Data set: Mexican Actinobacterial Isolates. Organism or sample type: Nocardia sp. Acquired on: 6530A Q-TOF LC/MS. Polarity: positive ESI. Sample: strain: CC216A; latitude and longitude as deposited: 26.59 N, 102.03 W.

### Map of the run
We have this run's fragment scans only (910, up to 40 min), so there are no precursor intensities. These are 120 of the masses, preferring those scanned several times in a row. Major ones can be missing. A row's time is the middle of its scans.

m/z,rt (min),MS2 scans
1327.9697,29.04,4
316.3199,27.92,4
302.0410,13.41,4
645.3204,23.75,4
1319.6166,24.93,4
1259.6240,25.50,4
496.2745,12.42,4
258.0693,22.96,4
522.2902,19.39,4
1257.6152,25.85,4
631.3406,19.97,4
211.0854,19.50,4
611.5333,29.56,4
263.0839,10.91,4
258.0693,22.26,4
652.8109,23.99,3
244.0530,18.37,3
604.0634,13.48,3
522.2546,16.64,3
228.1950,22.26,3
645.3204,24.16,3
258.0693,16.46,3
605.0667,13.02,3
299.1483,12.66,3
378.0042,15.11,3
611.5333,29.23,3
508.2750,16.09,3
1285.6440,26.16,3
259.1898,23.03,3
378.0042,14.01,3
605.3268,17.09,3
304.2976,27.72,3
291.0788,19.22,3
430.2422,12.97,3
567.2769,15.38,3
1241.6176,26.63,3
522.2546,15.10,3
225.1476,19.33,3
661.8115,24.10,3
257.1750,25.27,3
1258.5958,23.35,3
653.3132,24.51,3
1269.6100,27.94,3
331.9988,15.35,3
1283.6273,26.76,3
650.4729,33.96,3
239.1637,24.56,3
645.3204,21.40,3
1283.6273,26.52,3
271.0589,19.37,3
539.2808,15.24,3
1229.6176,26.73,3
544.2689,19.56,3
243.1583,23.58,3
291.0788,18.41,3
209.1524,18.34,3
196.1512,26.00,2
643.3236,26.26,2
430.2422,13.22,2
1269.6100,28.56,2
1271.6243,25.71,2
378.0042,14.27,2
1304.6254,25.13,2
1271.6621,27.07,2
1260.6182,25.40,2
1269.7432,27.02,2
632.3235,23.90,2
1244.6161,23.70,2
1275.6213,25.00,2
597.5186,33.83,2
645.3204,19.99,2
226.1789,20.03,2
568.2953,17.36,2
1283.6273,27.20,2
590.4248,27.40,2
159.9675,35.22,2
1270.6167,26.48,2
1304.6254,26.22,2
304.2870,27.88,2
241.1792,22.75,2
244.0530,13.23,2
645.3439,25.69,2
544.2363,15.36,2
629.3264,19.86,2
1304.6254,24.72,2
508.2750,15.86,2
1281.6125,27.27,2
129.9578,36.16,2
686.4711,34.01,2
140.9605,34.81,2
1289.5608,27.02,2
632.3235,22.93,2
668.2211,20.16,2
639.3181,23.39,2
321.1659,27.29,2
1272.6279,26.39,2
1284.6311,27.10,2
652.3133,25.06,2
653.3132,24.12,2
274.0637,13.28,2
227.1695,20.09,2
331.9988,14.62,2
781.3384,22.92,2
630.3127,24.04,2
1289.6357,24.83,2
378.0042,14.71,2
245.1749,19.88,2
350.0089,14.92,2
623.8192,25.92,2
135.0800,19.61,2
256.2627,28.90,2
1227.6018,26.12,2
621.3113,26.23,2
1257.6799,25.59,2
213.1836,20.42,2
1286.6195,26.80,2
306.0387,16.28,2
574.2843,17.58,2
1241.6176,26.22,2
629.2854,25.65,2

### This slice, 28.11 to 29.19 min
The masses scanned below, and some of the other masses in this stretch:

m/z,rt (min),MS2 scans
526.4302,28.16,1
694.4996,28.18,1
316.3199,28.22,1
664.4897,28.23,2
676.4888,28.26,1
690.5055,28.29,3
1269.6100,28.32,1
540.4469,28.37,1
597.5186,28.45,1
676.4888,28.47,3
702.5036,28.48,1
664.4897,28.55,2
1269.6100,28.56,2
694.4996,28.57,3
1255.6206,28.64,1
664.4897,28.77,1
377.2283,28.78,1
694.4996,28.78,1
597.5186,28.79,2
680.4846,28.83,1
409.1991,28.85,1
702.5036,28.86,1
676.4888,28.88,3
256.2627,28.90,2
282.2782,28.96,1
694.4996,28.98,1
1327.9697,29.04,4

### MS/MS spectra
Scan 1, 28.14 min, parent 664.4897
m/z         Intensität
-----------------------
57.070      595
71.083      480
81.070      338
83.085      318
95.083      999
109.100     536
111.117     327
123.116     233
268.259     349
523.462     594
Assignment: Best ion formula, uncertain: C35H71NO8P+. Estimated probability 0.61. Likely class: Glycerophospholipids.
Peak formulas, by exact mass:
57.070 = C4H9+
81.070 = C6H9+
83.085 = C6H11+
109.100 = C8H13+
111.117 = C8H15+
123.116 = C9H15+

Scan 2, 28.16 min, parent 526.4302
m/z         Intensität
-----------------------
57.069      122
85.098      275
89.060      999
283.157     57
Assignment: [M+NH4]+ of C27H56O8; a weak lead is CCCCCCCCCCCCCOCCOCCOCCOCCOCCOCCOCCO or something close to it. Estimated probability 0.63. Likely class: Organooxygen compounds. This scan alone may not settle the call.
Peak formulas, by exact mass:
57.069 = C4H9+

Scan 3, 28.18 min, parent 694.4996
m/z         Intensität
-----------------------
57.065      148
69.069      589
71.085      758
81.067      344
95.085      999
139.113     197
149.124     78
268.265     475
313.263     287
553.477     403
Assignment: Mass differences fit C2H8NO4P to 553.477. Fragments with one fitting formula: 71.085 C5H11+, 69.069 C5H9+. Formula: undetermined. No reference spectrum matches.

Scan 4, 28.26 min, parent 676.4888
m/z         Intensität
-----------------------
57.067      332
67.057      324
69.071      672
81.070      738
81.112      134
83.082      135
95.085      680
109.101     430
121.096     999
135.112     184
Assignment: Best ion formula, uncertain: C36H71NO8P+. Estimated probability 0.88. Likely class: Glycerophospholipids.
Peak formulas, by exact mass:
69.071 = C5H9+
81.070 = C6H9+
95.085 = C7H11+
109.101 = C8H13+

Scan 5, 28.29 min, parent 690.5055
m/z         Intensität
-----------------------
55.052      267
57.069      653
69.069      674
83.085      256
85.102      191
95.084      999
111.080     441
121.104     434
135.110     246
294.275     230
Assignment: Composition C37H73NO8P+; not identified further. Estimated probability 0.98. Likely class: Glycerophospholipids.
Peak formulas, by exact mass:
55.052 = C4H7+
57.069 = C4H9+
69.069 = C5H9+
83.085 = C6H11+
85.102 = C6H13+
95.084 = C7H11+
111.080 = C7H11O+

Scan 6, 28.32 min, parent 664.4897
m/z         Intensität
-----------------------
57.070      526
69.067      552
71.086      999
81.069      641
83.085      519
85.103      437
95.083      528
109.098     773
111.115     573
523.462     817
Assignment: Composition C35H71NO8P+; not identified further. Estimated probability 0.94.
Peak formulas, by exact mass:
57.070 = C4H9+
71.086 = C5H11+
81.069 = C6H9+
83.085 = C6H11+
85.103 = C6H13+
111.115 = C8H15+

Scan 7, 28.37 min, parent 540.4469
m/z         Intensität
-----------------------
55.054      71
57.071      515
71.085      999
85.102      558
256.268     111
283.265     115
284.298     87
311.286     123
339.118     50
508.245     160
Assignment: Ion C28H62NO8+, likely [M+NH4]+ of C28H58O8; structure open. Estimated probability 0.84. Likely class: Organooxygen compounds. This scan alone may not settle the call.
Structure candidates for C28H58O8 [M+NH4]+, most likely first:
CCCCCCCCCCCCCCOCCOCCOCCOCCOCCOCCOCCO (11%)
CCCCCCCCCCOCC(C)OCC(C)OCC(C)OCC(C)OCCOCCOCCO (in silico) (8%)
CCCCCCCCCCCCOCC(C)OCC(C)OCCOCCOCCOCCOCCO (6%)
other (75%)
Peak formulas, by exact mass:
55.054 = C4H7+
57.071 = C4H9+
71.085 = C5H11+
85.102 = C6H13+
283.265 = C18H35O2+
284.298 = C18H38NO+

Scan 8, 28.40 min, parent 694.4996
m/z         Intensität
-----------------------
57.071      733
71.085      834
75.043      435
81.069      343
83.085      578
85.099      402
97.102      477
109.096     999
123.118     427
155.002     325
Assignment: Best ion formula, uncertain: C36H73NO9P+. Estimated probability 0.81.
Peak formulas, by exact mass:
57.071 = C4H9+
71.085 = C5H11+
75.043 = C3H7O2+
81.069 = C6H9+
83.085 = C6H11+
85.099 = C6H13+
97.102 = C7H13+
123.118 = C9H15+

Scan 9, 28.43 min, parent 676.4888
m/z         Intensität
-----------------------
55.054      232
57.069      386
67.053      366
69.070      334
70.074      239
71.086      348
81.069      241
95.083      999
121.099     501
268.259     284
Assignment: Best ion formula, uncertain: C36H71NO8P+. Estimated probability 0.62.
Peak formulas, by exact mass:
55.054 = C4H7+
57.069 = C4H9+
67.053 = C5H7+
69.070 = C5H9+
71.086 = C5H11+
81.069 = C6H9+

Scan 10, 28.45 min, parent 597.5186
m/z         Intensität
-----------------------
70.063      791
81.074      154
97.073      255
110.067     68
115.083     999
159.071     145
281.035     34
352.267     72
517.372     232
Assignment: Best ion formula, uncertain: C35H69N2O5+. This scan alone may not settle the call.

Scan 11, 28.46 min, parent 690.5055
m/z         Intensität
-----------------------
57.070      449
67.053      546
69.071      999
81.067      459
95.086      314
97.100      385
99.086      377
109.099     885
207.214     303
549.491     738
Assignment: [M+H]+ of PE 32:1, C37H72NO8P (rule-based lipid annotation).
Peak formulas, by exact mass:
57.070 = C4H9+
67.053 = C5H7+
69.071 = C5H9+
95.086 = C7H11+
97.100 = C7H13+
549.491 = C35H65O4+

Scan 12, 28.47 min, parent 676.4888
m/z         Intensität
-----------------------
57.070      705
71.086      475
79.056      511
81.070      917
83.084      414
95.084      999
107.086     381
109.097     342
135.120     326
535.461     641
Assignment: Ion C36H71NO8P+, likely [M+H]+ of C36H70NO8P; structure open. Estimated probability 0.84. Likely class: Glycerophospholipids.
Peak formulas, by exact mass:
57.070 = C4H9+
71.086 = C5H11+
79.056 = C6H7+
81.070 = C6H9+
83.084 = C6H11+
95.084 = C7H11+
107.086 = C8H11+

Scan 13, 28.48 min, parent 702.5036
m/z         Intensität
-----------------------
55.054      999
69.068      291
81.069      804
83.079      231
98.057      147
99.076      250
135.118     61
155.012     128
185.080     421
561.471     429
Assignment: Best ion formula, uncertain: C38H73NO8P+. Estimated probability 0.63.
Peak formulas, by exact mass:
55.054 = C4H7+
69.068 = C5H9+
81.069 = C6H9+
135.118 = C10H15+
185.080 = C9H13O4+

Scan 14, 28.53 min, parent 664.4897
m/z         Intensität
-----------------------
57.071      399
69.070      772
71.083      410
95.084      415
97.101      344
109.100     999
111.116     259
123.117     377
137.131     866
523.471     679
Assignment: Level 3: PE 30:0 | C35H70NO8P | [M+H]+.
Peak formulas, by exact mass:
57.071 = C4H9+
69.070 = C5H9+
95.084 = C7H11+
97.101 = C7H13+
109.100 = C8H13+
111.116 = C8H15+
123.117 = C9H15+
137.131 = C10H17+
523.471 = C33H63O4+

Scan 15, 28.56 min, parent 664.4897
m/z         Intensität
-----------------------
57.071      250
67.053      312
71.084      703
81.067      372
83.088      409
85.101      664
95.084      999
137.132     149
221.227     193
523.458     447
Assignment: Probably PE 30:0, C35H70NO8P, as [M+H]+. Estimated probability 0.88.
Peak formulas, by exact mass:
57.071 = C4H9+
67.053 = C5H7+
71.084 = C5H11+
85.101 = C6H13+
95.084 = C7H11+
137.132 = C10H17+
221.227 = C16H29+

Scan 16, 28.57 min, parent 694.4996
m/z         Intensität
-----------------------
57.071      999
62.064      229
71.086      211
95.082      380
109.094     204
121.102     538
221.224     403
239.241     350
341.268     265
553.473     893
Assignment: Best ion formula, uncertain: C36H73NO9P+. This scan alone may not settle the call. Estimated probability 0.71.
Structure candidates for C36H69O9P [M+NH4]+, most likely first:
CCCCCCC=CCCCCCCCCCC(=O)OC(COC(=O)CCCCCCCCCCCC)COP(=O)(O)OCCO (22%)
other (78%)
Peak formulas, by exact mass:
57.071 = C4H9+
71.086 = C5H11+
121.102 = C9H13+
221.224 = C16H29+
341.268 = C20H37O4+
553.473 = C34H66O3P+

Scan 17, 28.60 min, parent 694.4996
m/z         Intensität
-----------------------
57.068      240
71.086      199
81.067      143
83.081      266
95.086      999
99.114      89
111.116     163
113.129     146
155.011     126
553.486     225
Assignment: Best ion formula, uncertain: C36H73NO9P+. Estimated probability 0.73.
Structure candidates for C36H69O9P [M+NH4]+, most likely first:
CCCCCCC=CCCCCCCCCCC(=O)OC(COC(=O)CCCCCCCCCCCC)COP(=O)(O)OCCO (35%)
other (65%)
Peak formulas, by exact mass:
57.068 = C4H9+
71.086 = C5H11+
95.086 = C7H11+
111.116 = C8H15+
553.486 = C34H65O5+

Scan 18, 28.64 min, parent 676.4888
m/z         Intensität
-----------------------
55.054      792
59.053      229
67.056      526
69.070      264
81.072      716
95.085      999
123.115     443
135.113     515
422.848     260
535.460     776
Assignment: Composition C36H71NO8P+; not identified further. Estimated probability 1.00. Likely class: Glycerophospholipids.
Peak formulas, by exact mass:
55.054 = C4H7+
67.056 = C5H7+
69.070 = C5H9+
95.085 = C7H11+
123.115 = C9H15+

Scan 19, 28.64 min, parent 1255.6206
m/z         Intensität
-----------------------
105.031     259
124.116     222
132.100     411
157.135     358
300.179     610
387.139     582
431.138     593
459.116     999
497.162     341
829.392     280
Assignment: Fragments with one fitting formula: 157.135 C8H17N2O+. Formula: undetermined. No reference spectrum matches.

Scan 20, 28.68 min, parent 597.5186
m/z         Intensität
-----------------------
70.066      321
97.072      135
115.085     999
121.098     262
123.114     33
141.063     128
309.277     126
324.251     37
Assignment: Ion C35H69N2O5+, likely [M+H]+ of C35H68N2O5; structure open. Estimated probability 0.70. Likely class: Carboxylic acids and derivatives. This scan alone may not settle the call.
Structure candidates for C35H68N2O5 [M+H]+, most likely first:
5-amino-2-(7-icosanoyloxydecanoylamino)pentanoic acid, CCCCCCCCCCCCCCCCCCCC(=O)OC(CCC)CCCCCC(=O)NC(CCCN)C(=O)O (17%)
5-amino-2-(9-undecanoyloxynonadecanoylamino)pentanoic acid, CCCCCCCCCCC(=O)OC(CCCCCCCCCC)CCCCCCCC(=O)NC(CCCN)C(=O)O (8%)
5-amino-2-(9-decanoyloxyicosanoylamino)pentanoic acid, CCCCCCCCCCCC(CCCCCCCC(=O)NC(CCCN)C(=O)O)OC(=O)CCCCCCCCC (8%)
CCCCCCCCCCCCCCC(=O)OC(CCCCCCC)CCCCCCC(=O)NC(CCCN)C(=O)O (8%)
5-amino-2-(9-dodecanoyloxyoctadecanoylamino)pentanoic acid, CCCCCCCCCCCC(=O)OC(CCCCCCCCC)CCCCCCCC(=O)NC(CCCN)C(=O)O (6%)
other (53%)
Peak formulas, by exact mass:
70.066 = C4H8N+
115.085 = C5H11N2O+
121.098 = C4H13N2O2+
309.277 = C20H37O2+

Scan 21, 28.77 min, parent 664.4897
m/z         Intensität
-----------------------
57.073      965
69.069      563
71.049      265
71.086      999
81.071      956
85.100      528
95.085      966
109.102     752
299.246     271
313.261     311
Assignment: Lipid PE 30:0 (C35H70NO8P, [M+H]+); chains and positions are not fixed. Estimated probability 0.93.
Peak formulas, by exact mass:
69.069 = C5H9+
71.049 = C4H7O+
71.086 = C5H11+
81.071 = C6H9+
85.100 = C6H13+
95.085 = C7H11+
109.102 = C8H13+

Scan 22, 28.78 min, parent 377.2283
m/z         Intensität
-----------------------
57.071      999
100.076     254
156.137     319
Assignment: Fragments with one fitting formula: 57.071 C4H9+. Ranked ion formulas (unconfirmed): C17H33N2O7+, score 0.13. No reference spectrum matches.

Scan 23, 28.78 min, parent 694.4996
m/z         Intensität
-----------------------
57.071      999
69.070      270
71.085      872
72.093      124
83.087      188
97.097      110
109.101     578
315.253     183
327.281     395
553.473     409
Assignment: Best ion formula, uncertain: C36H73NO9P+. This scan alone may not settle the call. Estimated probability 0.67.
Structure candidates for C36H69O9P [M+NH4]+, most likely first:
CCCCCCC=CCCCCCCCCCC(=O)OC(COC(=O)CCCCCCCCCCCC)COP(=O)(O)OCCO (22%)
other (78%)
Peak formulas, by exact mass:
57.071 = C4H9+
69.070 = C5H9+
71.085 = C5H11+
83.087 = C6H11+
109.101 = C8H13+
315.253 = C18H35O4+
553.473 = C34H66O3P+

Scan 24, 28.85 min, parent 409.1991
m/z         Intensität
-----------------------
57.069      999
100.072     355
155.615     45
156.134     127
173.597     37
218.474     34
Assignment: [M+H]+ of C18H36N2O2S3; best candidate, uncertain: S-(dibutylcarbamoyldisulfanyl) N,N-dibutylcarbamothioate, CCCCN(CCCC)C(=O)SSSC(=O)N(CCCC)CCCC. Estimated probability 0.65.
Structure candidates for C18H36N2O2S3 [M+H]+, most likely first:
S-(dibutylcarbamoyldisulfanyl) N,N-dibutylcarbamothioate, CCCCN(CCCC)C(=O)SSSC(=O)N(CCCC)CCCC (65%)
other (35%)
Peak formulas, by exact mass:
57.069 = C4H9+

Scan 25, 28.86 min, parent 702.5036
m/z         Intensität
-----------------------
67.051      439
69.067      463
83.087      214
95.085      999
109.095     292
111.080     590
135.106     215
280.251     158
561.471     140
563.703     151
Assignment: Best ion formula, uncertain: C38H73NO8P+. Estimated probability 0.62.
Peak formulas, by exact mass:
83.087 = C6H11+
95.085 = C7H11+
111.080 = C7H11O+

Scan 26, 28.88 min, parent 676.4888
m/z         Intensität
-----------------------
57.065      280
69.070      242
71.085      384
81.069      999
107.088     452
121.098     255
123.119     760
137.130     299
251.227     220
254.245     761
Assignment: Ion C36H71NO8P+, likely [M+H]+ of C36H70NO8P; structure open. Some main peaks are unassigned, so the spectrum may be mixed.

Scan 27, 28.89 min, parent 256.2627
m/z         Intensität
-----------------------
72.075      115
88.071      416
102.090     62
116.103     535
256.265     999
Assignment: Composition C16H34NO+; not identified further. Some main peaks are unassigned, so the spectrum may be mixed.

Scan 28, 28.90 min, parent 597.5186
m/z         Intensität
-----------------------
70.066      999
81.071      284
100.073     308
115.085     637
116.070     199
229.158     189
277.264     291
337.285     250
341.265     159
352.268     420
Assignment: Best ion formula, uncertain: C35H69N2O5+. Estimated probability 0.68. Likely class: Carboxylic acids and derivatives.
Structure candidates for C35H68N2O5 [M+H]+, most likely first:
5-amino-2-(9-decanoyloxyicosanoylamino)pentanoic acid, CCCCCCCCCCCC(CCCCCCCC(=O)NC(CCCN)C(=O)O)OC(=O)CCCCCCCCC (14%)
5-amino-2-(9-undecanoyloxynonadecanoylamino)pentanoic acid, CCCCCCCCCCC(=O)OC(CCCCCCCCCC)CCCCCCCC(=O)NC(CCCN)C(=O)O (8%)
5-amino-2-(7-icosanoyloxydecanoylamino)pentanoic acid, CCCCCCCCCCCCCCCCCCCC(=O)OC(CCC)CCCCCC(=O)NC(CCCN)C(=O)O (6%)
5-amino-2-(9-dodecanoyloxyoctadecanoylamino)pentanoic acid, CCCCCCCCCCCC(=O)OC(CCCCCCCCC)CCCCCCCC(=O)NC(CCCN)C(=O)O (4%)
CCCCCCCCCCCCC(=O)OC(CCCCCCCC)CCCCCCCC(=O)NC(CCCN)C(=O)O (3%)
other (65%)
Peak formulas, by exact mass:
70.066 = C4H8N+
81.071 = C6H9+
115.085 = C5H11N2O+
116.070 = C5H10NO2+
229.158 = C16H21O+
277.264 = C18H33N2+
337.285 = C20H37N2O2+
341.265 = C20H37O4+

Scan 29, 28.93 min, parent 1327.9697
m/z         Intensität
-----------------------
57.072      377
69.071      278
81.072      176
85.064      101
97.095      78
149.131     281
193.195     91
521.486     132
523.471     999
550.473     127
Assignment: Composition C70H141N2O16P2+; not identified further. This ion alone may not settle the call. Some main peaks are unassigned, so the spectrum may be mixed.

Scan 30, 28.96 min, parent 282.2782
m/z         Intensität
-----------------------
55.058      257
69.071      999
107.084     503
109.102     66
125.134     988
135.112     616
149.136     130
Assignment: Best ion formula, uncertain: C18H36NO+. Estimated probability 0.73.
Peak formulas, by exact mass:
69.071 = C5H9+
107.084 = C8H11+
109.102 = C8H13+
125.134 = C9H17+

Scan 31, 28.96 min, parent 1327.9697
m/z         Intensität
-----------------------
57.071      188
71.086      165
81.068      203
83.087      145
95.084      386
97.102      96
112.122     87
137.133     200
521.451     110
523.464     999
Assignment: Composition C70H141N2O16P2+; not identified further. Estimated probability 0.97. Likely class: Glycerophospholipids. This ion alone may not settle the call.
Peak formulas, by exact mass:
57.071 = C4H9+
71.086 = C5H11+
81.068 = C6H9+
83.087 = C6H11+
95.084 = C7H11+
97.102 = C7H13+
137.133 = C10H17+

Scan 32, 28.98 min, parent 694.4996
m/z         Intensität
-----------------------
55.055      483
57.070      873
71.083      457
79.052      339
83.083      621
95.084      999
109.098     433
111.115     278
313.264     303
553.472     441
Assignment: Fragments with one fitting formula: 111.115 C8H15+, 57.070 C4H9+, 55.055 C4H7+. Formula: undetermined. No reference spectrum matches.

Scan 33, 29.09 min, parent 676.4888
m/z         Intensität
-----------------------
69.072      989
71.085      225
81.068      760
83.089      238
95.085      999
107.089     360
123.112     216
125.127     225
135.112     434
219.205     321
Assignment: Composition C36H71NO8P+; not identified further. Estimated probability 1.00. Likely class: Glycerophospholipids.
Peak formulas, by exact mass:
69.072 = C5H9+
71.085 = C5H11+
81.068 = C6H9+
95.085 = C7H11+

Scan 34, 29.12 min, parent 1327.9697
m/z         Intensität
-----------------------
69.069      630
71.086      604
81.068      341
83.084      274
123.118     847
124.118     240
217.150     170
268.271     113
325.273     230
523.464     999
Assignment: Composition C70H141N2O16P2+; not identified further. This ion alone may not settle the call. Estimated probability 0.97.
Peak formulas, by exact mass:
69.069 = C5H9+
71.086 = C5H11+
83.084 = C6H11+
123.118 = C9H15+

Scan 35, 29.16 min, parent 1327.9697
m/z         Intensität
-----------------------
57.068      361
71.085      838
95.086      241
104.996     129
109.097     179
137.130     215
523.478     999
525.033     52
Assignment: Composition C70H141N2O16P2+; not identified further. Estimated probability 0.98. Likely class: Glycerophospholipids. This ion alone may not settle the call.
Peak formulas, by exact mass:
57.068 = C4H9+
71.085 = C5H11+
95.086 = C7H11+

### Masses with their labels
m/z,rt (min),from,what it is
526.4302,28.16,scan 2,"tentatively CCCCCCCCCCCCCOCCOCCOCCOCCOCCOCCOCCO or an isomer, C27H56O8 [M+NH4]+, usually a lab contaminant"
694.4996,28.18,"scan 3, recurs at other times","unlabelled (perhaps background, or a peak's tail)"
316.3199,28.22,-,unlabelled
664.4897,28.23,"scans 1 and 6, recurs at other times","tentatively C35H71NO8P+ (perhaps background, or a peak's tail)"
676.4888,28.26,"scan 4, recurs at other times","tentatively C36H71NO8P+ (perhaps background, or a peak's tail)"
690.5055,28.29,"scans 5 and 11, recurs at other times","PE 32:1, C37H72NO8P [M+H]+ (perhaps background, or a peak's tail)"
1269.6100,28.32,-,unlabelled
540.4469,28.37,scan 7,probably C28H58O8 [M+NH4]+
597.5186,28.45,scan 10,tentatively C35H69N2O5+
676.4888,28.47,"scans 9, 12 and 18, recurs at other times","probably C36H70NO8P [M+H]+ (perhaps background, or a peak's tail)"
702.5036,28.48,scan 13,tentatively C38H73NO8P+
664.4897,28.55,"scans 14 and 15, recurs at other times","PE 30:0, C35H70NO8P [M+H]+ (perhaps background, or a peak's tail)"
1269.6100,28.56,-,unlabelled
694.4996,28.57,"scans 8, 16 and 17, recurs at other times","tentatively C36H73NO9P+ (perhaps background, or a peak's tail)"
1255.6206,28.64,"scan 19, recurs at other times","unlabelled (perhaps background, or a peak's tail)"
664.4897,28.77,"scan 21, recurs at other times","PE 30:0, C35H70NO8P [M+H]+ (perhaps background, or a peak's tail)"
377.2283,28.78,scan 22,unlabelled
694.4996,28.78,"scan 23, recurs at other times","tentatively C36H73NO9P+ (perhaps background, or a peak's tail)"
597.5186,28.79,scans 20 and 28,probably C35H68N2O5 [M+H]+
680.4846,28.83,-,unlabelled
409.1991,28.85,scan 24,"tentatively S-(dibutylcarbamoyldisulfanyl) N,N-dibutylcarbamothioate, C18H36N2O2S3 [M+H]+, usually a lab contaminant"
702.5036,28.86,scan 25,tentatively C38H73NO8P+
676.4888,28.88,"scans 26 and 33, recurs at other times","probably C36H70NO8P [M+H]+ (the spectrum may be mixed) (perhaps background, or a peak's tail)"
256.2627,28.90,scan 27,probably C16H34NO+ (the spectrum may be mixed)
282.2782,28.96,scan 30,tentatively C18H36NO+
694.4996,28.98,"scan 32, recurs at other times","unlabelled (perhaps background, or a peak's tail)"
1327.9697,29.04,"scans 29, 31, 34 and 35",probably C70H141N2O16P2+ (the spectrum may be mixed)